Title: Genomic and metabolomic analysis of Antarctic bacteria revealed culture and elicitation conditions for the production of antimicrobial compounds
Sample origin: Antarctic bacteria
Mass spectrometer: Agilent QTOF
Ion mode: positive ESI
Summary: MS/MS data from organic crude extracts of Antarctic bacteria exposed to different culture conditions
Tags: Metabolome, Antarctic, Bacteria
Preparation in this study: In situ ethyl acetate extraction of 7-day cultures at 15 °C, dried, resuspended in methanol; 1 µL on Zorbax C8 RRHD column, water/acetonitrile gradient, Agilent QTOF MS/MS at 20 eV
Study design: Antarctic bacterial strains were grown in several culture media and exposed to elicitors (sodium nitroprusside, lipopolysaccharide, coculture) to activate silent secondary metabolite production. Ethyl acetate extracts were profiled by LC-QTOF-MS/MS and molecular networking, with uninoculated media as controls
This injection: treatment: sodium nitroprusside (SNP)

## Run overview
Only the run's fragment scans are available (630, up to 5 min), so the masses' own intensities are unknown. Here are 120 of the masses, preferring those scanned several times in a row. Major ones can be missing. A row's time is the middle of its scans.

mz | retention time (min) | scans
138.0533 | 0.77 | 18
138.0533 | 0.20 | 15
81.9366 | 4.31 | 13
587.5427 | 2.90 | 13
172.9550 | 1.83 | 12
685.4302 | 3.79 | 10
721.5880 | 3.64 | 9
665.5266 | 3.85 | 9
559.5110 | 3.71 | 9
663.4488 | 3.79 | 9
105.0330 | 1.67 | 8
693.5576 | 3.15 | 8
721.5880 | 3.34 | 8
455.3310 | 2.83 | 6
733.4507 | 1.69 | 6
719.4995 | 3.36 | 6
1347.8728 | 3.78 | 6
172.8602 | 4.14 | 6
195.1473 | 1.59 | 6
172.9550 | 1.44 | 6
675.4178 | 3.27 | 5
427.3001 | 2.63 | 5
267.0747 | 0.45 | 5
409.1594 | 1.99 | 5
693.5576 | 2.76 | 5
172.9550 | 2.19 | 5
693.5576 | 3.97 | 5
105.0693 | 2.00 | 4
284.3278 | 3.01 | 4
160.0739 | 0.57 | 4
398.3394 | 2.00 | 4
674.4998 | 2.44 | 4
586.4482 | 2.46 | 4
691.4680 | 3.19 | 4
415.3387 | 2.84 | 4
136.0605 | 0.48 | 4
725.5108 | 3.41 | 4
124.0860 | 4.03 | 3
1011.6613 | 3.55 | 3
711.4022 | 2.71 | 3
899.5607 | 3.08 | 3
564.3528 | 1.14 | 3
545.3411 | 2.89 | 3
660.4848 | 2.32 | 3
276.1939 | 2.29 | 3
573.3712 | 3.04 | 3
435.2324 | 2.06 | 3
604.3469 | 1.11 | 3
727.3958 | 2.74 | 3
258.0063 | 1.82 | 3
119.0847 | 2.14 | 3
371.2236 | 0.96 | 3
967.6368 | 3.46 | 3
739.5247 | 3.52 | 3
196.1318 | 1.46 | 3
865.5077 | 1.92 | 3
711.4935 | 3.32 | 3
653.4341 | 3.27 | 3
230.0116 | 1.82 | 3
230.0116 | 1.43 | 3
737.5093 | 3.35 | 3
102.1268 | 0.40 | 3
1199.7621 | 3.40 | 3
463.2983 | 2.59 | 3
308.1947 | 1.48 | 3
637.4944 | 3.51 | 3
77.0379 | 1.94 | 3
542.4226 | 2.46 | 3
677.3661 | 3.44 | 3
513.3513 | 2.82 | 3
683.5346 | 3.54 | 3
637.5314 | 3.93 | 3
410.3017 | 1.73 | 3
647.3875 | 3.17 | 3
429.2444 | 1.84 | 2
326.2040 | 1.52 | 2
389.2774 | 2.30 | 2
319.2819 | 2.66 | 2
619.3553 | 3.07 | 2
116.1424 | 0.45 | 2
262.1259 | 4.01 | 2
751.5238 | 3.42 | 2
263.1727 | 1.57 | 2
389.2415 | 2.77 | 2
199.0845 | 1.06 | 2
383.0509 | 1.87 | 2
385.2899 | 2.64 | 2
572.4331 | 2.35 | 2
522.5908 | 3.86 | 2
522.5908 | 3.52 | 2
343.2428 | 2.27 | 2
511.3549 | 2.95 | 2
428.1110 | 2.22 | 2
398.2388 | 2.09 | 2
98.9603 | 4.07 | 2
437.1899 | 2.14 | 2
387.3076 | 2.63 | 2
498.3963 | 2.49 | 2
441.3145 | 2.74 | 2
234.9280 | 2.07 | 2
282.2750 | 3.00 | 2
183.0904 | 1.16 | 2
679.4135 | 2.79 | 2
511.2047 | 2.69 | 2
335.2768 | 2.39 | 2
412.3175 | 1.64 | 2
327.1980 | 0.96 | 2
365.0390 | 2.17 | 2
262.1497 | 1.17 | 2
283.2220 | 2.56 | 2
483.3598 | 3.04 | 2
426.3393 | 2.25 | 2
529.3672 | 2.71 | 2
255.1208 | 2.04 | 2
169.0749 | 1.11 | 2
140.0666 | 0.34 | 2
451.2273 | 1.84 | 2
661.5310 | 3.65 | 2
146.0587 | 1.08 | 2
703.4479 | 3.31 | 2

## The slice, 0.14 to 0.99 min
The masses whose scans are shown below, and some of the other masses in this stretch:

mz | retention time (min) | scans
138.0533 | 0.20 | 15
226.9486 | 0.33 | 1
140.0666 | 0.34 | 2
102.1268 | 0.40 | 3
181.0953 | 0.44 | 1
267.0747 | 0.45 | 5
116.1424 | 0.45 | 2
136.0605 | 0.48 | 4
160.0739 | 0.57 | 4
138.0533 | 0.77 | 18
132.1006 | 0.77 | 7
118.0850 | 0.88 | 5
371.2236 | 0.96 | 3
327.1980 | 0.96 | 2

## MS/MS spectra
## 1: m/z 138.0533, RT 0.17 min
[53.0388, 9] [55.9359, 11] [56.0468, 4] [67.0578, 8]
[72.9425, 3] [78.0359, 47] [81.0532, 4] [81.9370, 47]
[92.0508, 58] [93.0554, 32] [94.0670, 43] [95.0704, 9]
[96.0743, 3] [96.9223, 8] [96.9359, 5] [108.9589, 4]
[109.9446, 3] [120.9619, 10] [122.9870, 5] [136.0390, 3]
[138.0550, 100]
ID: Composition C7H8NO2+; not identified further. This scan alone may not settle the call.

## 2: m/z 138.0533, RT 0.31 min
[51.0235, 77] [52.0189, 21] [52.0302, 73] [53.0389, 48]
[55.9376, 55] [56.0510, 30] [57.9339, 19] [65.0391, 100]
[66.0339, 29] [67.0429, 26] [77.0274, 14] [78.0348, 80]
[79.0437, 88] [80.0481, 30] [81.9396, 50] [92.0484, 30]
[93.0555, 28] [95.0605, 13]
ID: Composition C7H8NO2+; not identified further. Confidence 1.00. Class: Pyridines and derivatives.
Peaks: 51.0235 = C4H3+ (loss of C3H5NO2) | 52.0189 = C3H2N+ (loss of C4H6O2) | 53.0389 = C4H5+ (loss of C3H3NO2) | 65.0391 = C5H5+ (loss of C2H3NO2) | 66.0339 = C4H4N+ (loss of C3H4O2) | 78.0348 = C5H4N+ (loss of C2H4O2) | 92.0484 = C6H6N+ (loss of CH2O2)

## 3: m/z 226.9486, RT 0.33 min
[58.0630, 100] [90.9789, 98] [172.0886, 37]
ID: Reads as salt cluster ion. This scan alone may not settle the call. Confidence 0.95.

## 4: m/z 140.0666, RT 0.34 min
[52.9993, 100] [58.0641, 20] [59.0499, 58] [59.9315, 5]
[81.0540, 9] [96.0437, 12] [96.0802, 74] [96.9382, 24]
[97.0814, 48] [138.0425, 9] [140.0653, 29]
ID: Likely formula C5H11NO2 ([M+Na]+, ion C5H11NNaO2+). This scan alone may not settle the call. Confidence 0.75.
Peaks: 52.9993 = CH2NaO+ (loss of C4H9NO) | 58.0641 = C3H8N+ (loss of C2H3NaO2) | 59.0499 = C3H7O+ (loss of C2H4NNaO)

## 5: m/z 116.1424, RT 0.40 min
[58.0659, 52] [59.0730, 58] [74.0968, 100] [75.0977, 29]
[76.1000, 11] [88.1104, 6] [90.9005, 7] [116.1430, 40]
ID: Composition C7H18N+; not identified further. Confidence 1.00. Class: Organonitrogen compounds.
Peaks: 58.0659 = C3H8N+ (loss of C4H10) | 74.0968 = C4H12N+ (loss of C3H6) | 88.1104 = C5H14N+ (loss of C2H4) | 116.1430 = C7H18N+ precursor

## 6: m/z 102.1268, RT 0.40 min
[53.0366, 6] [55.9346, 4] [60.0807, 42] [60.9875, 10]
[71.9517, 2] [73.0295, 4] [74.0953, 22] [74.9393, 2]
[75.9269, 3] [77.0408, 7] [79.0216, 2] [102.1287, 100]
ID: Best ion formula, uncertain: C6H16N+. Confidence 0.89. Class: Organonitrogen compounds.
Peaks: 60.0807 = C3H10N+ (loss of C3H6) | 74.0953 = C4H12N+ (loss of C2H4) | 102.1287 = C6H16N+ precursor

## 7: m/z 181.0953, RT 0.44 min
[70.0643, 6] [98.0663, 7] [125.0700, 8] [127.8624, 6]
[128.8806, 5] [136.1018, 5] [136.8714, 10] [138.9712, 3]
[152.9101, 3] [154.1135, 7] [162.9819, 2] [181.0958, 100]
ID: Composition C9H13N2O2+; not identified further. This scan alone may not settle the call.

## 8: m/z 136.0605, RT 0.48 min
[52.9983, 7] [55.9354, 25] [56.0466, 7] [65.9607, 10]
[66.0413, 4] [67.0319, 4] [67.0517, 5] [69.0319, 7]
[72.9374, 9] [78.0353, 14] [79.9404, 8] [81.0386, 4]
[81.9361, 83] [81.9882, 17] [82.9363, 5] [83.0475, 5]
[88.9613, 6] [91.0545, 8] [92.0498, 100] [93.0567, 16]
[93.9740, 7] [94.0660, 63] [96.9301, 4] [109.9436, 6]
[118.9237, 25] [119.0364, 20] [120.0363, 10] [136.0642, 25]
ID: Composition C5H6N5+; not identified further. This scan alone may not settle the call. Some main peaks are unassigned, so the spectrum may be mixed.

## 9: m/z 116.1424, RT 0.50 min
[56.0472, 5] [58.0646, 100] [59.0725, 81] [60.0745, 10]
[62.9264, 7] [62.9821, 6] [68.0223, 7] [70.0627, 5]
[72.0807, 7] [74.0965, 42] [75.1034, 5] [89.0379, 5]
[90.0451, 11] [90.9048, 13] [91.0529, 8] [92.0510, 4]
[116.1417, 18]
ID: Likely formula C7H17N ([M+H]+, ion C7H18N+). Confidence 0.89. Class: Organonitrogen compounds. This scan alone may not settle the call.
Structure candidates for C7H17N [M+H]+, most likely first: Tuaminoheptane, CCCCCC(C)N: 0.20 | CCCN(CC)CC: 0.08 | methanidyl(dipropyl)azanium, [CH2-][NH+](CCC)CCC: 0.07 | something else: 0.65
Peaks: 58.0646 = C3H8N+ (loss of C4H10) | 72.0807 = C4H10N+ (loss of C3H8) | 74.0965 = C4H12N+ (loss of C3H6) | 116.1417 = C7H18N+ precursor

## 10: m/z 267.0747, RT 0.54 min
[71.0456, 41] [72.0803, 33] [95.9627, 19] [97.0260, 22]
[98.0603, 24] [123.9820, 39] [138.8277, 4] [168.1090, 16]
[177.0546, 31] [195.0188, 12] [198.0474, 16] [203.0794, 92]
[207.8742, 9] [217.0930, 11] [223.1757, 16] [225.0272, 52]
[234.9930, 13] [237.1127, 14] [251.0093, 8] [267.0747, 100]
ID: Best ion formula, uncertain: C10H16N2NaO3S+. This scan alone may not settle the call. Confidence 0.69.
Structure candidates for C10H16N2O3S [M+Na]+, most likely first: Cyclo(L-Pro-OMet), C[S+]([O-])CCC1NC(=O)C2CCCN2C1=O: 0.26 | something else: 0.74
Peaks: 72.0803 = C4H10N+ (loss of C6H6NNaO3S) | 97.0260 = C3H6NaO2+ (loss of C7H10N2OS) | 98.0603 = C5H8NO+ (loss of C5H8NNaO2S) | 123.9820 = C3H3NNaOS+ (loss of C7H13NO2) | 195.0188 = C6H8N2NaO2S+ (loss of C4H8O) | 203.0794 = C9H12N2NaO2+ (loss of CH4OS) | 217.0930 = C10H14N2NaO2+ (loss of H2OS) | 267.0747 = C10H16N2NaO3S+ precursor

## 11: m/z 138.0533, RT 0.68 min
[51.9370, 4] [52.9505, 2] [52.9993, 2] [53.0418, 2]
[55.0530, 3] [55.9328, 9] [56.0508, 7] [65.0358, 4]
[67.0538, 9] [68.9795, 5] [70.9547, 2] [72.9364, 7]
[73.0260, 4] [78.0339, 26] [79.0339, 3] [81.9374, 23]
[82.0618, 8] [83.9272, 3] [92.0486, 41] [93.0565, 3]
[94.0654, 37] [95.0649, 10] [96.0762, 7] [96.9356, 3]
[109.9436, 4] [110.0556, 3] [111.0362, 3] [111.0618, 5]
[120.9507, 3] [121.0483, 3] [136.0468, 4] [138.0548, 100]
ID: Composition C7H8NO2+; not identified further. Confidence 1.00. Class: Pyridines and derivatives.
Peaks: 55.0530 = C4H7+ (loss of C3HNO2) | 56.0508 = C3H6N+ (loss of C4H2O2) | 67.0538 = C5H7+ (loss of C2HNO2) | 78.0339 = C5H4N+ (loss of C2H4O2) | 92.0486 = C6H6N+ (loss of CH2O2) | 94.0654 = C6H8N+ (loss of CO2) | 138.0548 = C7H8NO2+ precursor

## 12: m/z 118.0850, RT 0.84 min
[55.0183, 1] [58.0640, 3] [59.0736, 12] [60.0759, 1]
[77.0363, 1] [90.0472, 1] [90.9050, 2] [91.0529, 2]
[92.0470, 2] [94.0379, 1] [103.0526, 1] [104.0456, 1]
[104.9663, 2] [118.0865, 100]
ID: Composition C5H12NO2+; not identified further. Confidence 0.96. Class: Carboxylic acids and derivatives.
Peaks: 55.0183 = C3H3O+ | 58.0640 = C3H8N+ (loss of C2H4O2) | 118.0865 = C5H12NO2+ precursor

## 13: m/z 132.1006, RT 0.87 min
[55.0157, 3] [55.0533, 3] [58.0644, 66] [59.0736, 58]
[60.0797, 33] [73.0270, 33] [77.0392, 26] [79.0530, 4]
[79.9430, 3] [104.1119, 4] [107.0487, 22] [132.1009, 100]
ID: Likely formula C6H13NO2 ([M+H]+, ion C6H14NO2+). Confidence 0.90.
Structure candidates for C6H13NO2 [M+H]+, most likely first: Beta-alanine betaine, C[N+](C)(C)CCC(=O)[O-]: 0.56 | something else: 0.44
Peaks: 55.0533 = C4H7+ (loss of C2H7NO2) | 58.0644 = C3H8N+ (loss of C3H6O2) | 60.0797 = C3H10N+ (loss of C3H4O2) | 73.0270 = C3H5O2+ (loss of C3H9N) | 79.0530 = C6H7+ (loss of 2 H2O + NH3) | 132.1009 = C6H14NO2+ precursor

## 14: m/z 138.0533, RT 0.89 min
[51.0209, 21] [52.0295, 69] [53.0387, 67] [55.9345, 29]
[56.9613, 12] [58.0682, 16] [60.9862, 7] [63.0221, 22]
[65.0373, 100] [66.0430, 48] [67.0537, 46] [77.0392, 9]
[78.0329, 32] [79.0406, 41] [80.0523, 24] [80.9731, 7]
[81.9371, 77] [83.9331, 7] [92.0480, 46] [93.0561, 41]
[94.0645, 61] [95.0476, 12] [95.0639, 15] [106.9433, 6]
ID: Composition C7H8NO2+; not identified further. Confidence 1.00. Class: Pyridines and derivatives.
Peaks: 53.0387 = C4H5+ (loss of C3H3NO2) | 63.0221 = C5H3+ (loss of C2H5NO2) | 65.0373 = C5H5+ (loss of C2H3NO2) | 67.0537 = C5H7+ (loss of C2HNO2) | 77.0392 = C6H5+ (loss of CH3NO2) | 78.0329 = C5H4N+ (loss of C2H4O2) | 92.0480 = C6H6N+ (loss of CH2O2) | 94.0645 = C6H8N+ (loss of CO2) | 95.0476 = C6H7O+ (loss of HNCO)

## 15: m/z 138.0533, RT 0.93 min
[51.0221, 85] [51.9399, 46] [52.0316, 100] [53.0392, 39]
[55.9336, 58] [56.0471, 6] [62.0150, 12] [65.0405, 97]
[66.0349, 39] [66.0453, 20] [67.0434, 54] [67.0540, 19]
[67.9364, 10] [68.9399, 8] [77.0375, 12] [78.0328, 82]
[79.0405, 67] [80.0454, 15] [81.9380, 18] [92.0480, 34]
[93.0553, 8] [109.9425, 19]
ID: Best ion formula, uncertain: C7H8NO2+. Confidence 0.64. Class: Pyridines and derivatives.
Peaks: 51.0221 = C4H3+ (loss of C3H5NO2) | 53.0392 = C4H5+ (loss of C3H3NO2) | 66.0349 = C4H4N+ (loss of C3H4O2) | 67.0540 = C5H7+ (loss of C2HNO2) | 77.0375 = C6H5+ (loss of CH3NO2) | 78.0328 = C5H4N+ (loss of C2H4O2) | 92.0480 = C6H6N+ (loss of CH2O2)

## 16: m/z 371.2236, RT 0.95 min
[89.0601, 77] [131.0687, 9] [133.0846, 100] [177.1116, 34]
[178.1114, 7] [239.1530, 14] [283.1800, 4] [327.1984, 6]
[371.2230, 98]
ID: C16H34O9, seen as [M+H]+; assigned to Octaethylene glycol, OCCOCCOCCOCCOCCOCCOCCOCCO. Confidence 0.90. Class: Organooxygen compounds.
Structure candidates for C16H34O9 [M+H]+, most likely first: Octaethylene glycol, OCCOCCOCCOCCOCCOCCOCCOCCO: 0.90 | something else: 0.10
Peaks: 89.0601 = C4H9O2+ from *CCOCCO | 131.0687 = C6H11O3+ | 133.0846 = C6H13O3+ from *CCOCCOCCO | 177.1116 = C8H17O4+ from *CCOCCOCCOCCO | 327.1984 = C14H31O8+ (loss of C2H4O) | 371.2230 = C16H35O9+ precursor

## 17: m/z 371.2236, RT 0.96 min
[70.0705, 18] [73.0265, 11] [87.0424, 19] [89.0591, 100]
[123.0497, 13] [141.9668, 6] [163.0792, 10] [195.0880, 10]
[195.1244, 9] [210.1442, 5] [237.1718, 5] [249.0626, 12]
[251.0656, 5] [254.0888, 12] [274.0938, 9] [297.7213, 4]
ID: Likely Octaethylene glycol, OCCOCCOCCOCCOCCOCCOCCOCCO (C16H34O9, [M+H]+). Confidence 0.81. Class: Organooxygen compounds. This scan alone may not settle the call.
Structure candidates for C16H34O9 [M+H]+, most likely first: Octaethylene glycol, OCCOCCOCCOCCOCCOCCOCCOCCO: 0.81 | something else: 0.19
Peaks: 87.0424 = C4H7O2+ | 89.0591 = C4H9O2+ from *CCOCCO

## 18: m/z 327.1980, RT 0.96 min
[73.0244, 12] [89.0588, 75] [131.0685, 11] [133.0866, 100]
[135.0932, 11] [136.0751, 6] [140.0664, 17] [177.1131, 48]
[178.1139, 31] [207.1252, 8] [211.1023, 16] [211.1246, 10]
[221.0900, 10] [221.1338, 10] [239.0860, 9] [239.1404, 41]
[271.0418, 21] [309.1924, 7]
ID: Likely heptaethylene glycol, OCCOCCOCCOCCOCCOCCOCCO (C14H30O8, [M+H]+). Confidence 0.71. Class: Organooxygen compounds.
Structure candidates for C14H30O8 [M+H]+, most likely first: heptaethylene glycol, OCCOCCOCCOCCOCCOCCOCCO: 0.71 | something else: 0.29
Peaks: 89.0588 = C4H9O2+ from *CCOCCO | 131.0685 = C6H11O3+ | 133.0866 = C6H13O3+ from *CCOCCOCCO | 177.1131 = C8H17O4+ from *CCOCCOCCOCCO | 309.1924 = C14H29O7+ (loss of H2O)

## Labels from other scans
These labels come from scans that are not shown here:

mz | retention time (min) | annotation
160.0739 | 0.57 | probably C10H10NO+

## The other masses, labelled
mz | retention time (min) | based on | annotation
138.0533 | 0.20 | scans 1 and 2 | probably C7H8NO2+
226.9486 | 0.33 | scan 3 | probably a salt cluster ion
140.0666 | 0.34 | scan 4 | probably C5H11NO2 [M+Na]+
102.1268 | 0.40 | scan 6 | tentatively C6H16N+
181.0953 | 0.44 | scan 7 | probably C9H13N2O2+
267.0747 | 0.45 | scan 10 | tentatively C10H16N2NaO3S+
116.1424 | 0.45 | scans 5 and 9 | probably C7H17N [M+H]+
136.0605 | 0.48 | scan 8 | probably C5H6N5+ (the spectrum may be mixed)
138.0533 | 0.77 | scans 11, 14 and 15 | C7H8NO2+
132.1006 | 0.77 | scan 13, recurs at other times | probably C6H13NO2 [M+H]+ (perhaps background, or a peak's tail)
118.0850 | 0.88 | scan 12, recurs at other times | C5H12NO2+ (perhaps background, or a peak's tail)
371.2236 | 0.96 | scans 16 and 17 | Octaethylene glycol, C16H34O9 [M+H]+, usually a lab contaminant
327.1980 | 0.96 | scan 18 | likely heptaethylene glycol, C14H30O8 [M+H]+, usually a lab contaminant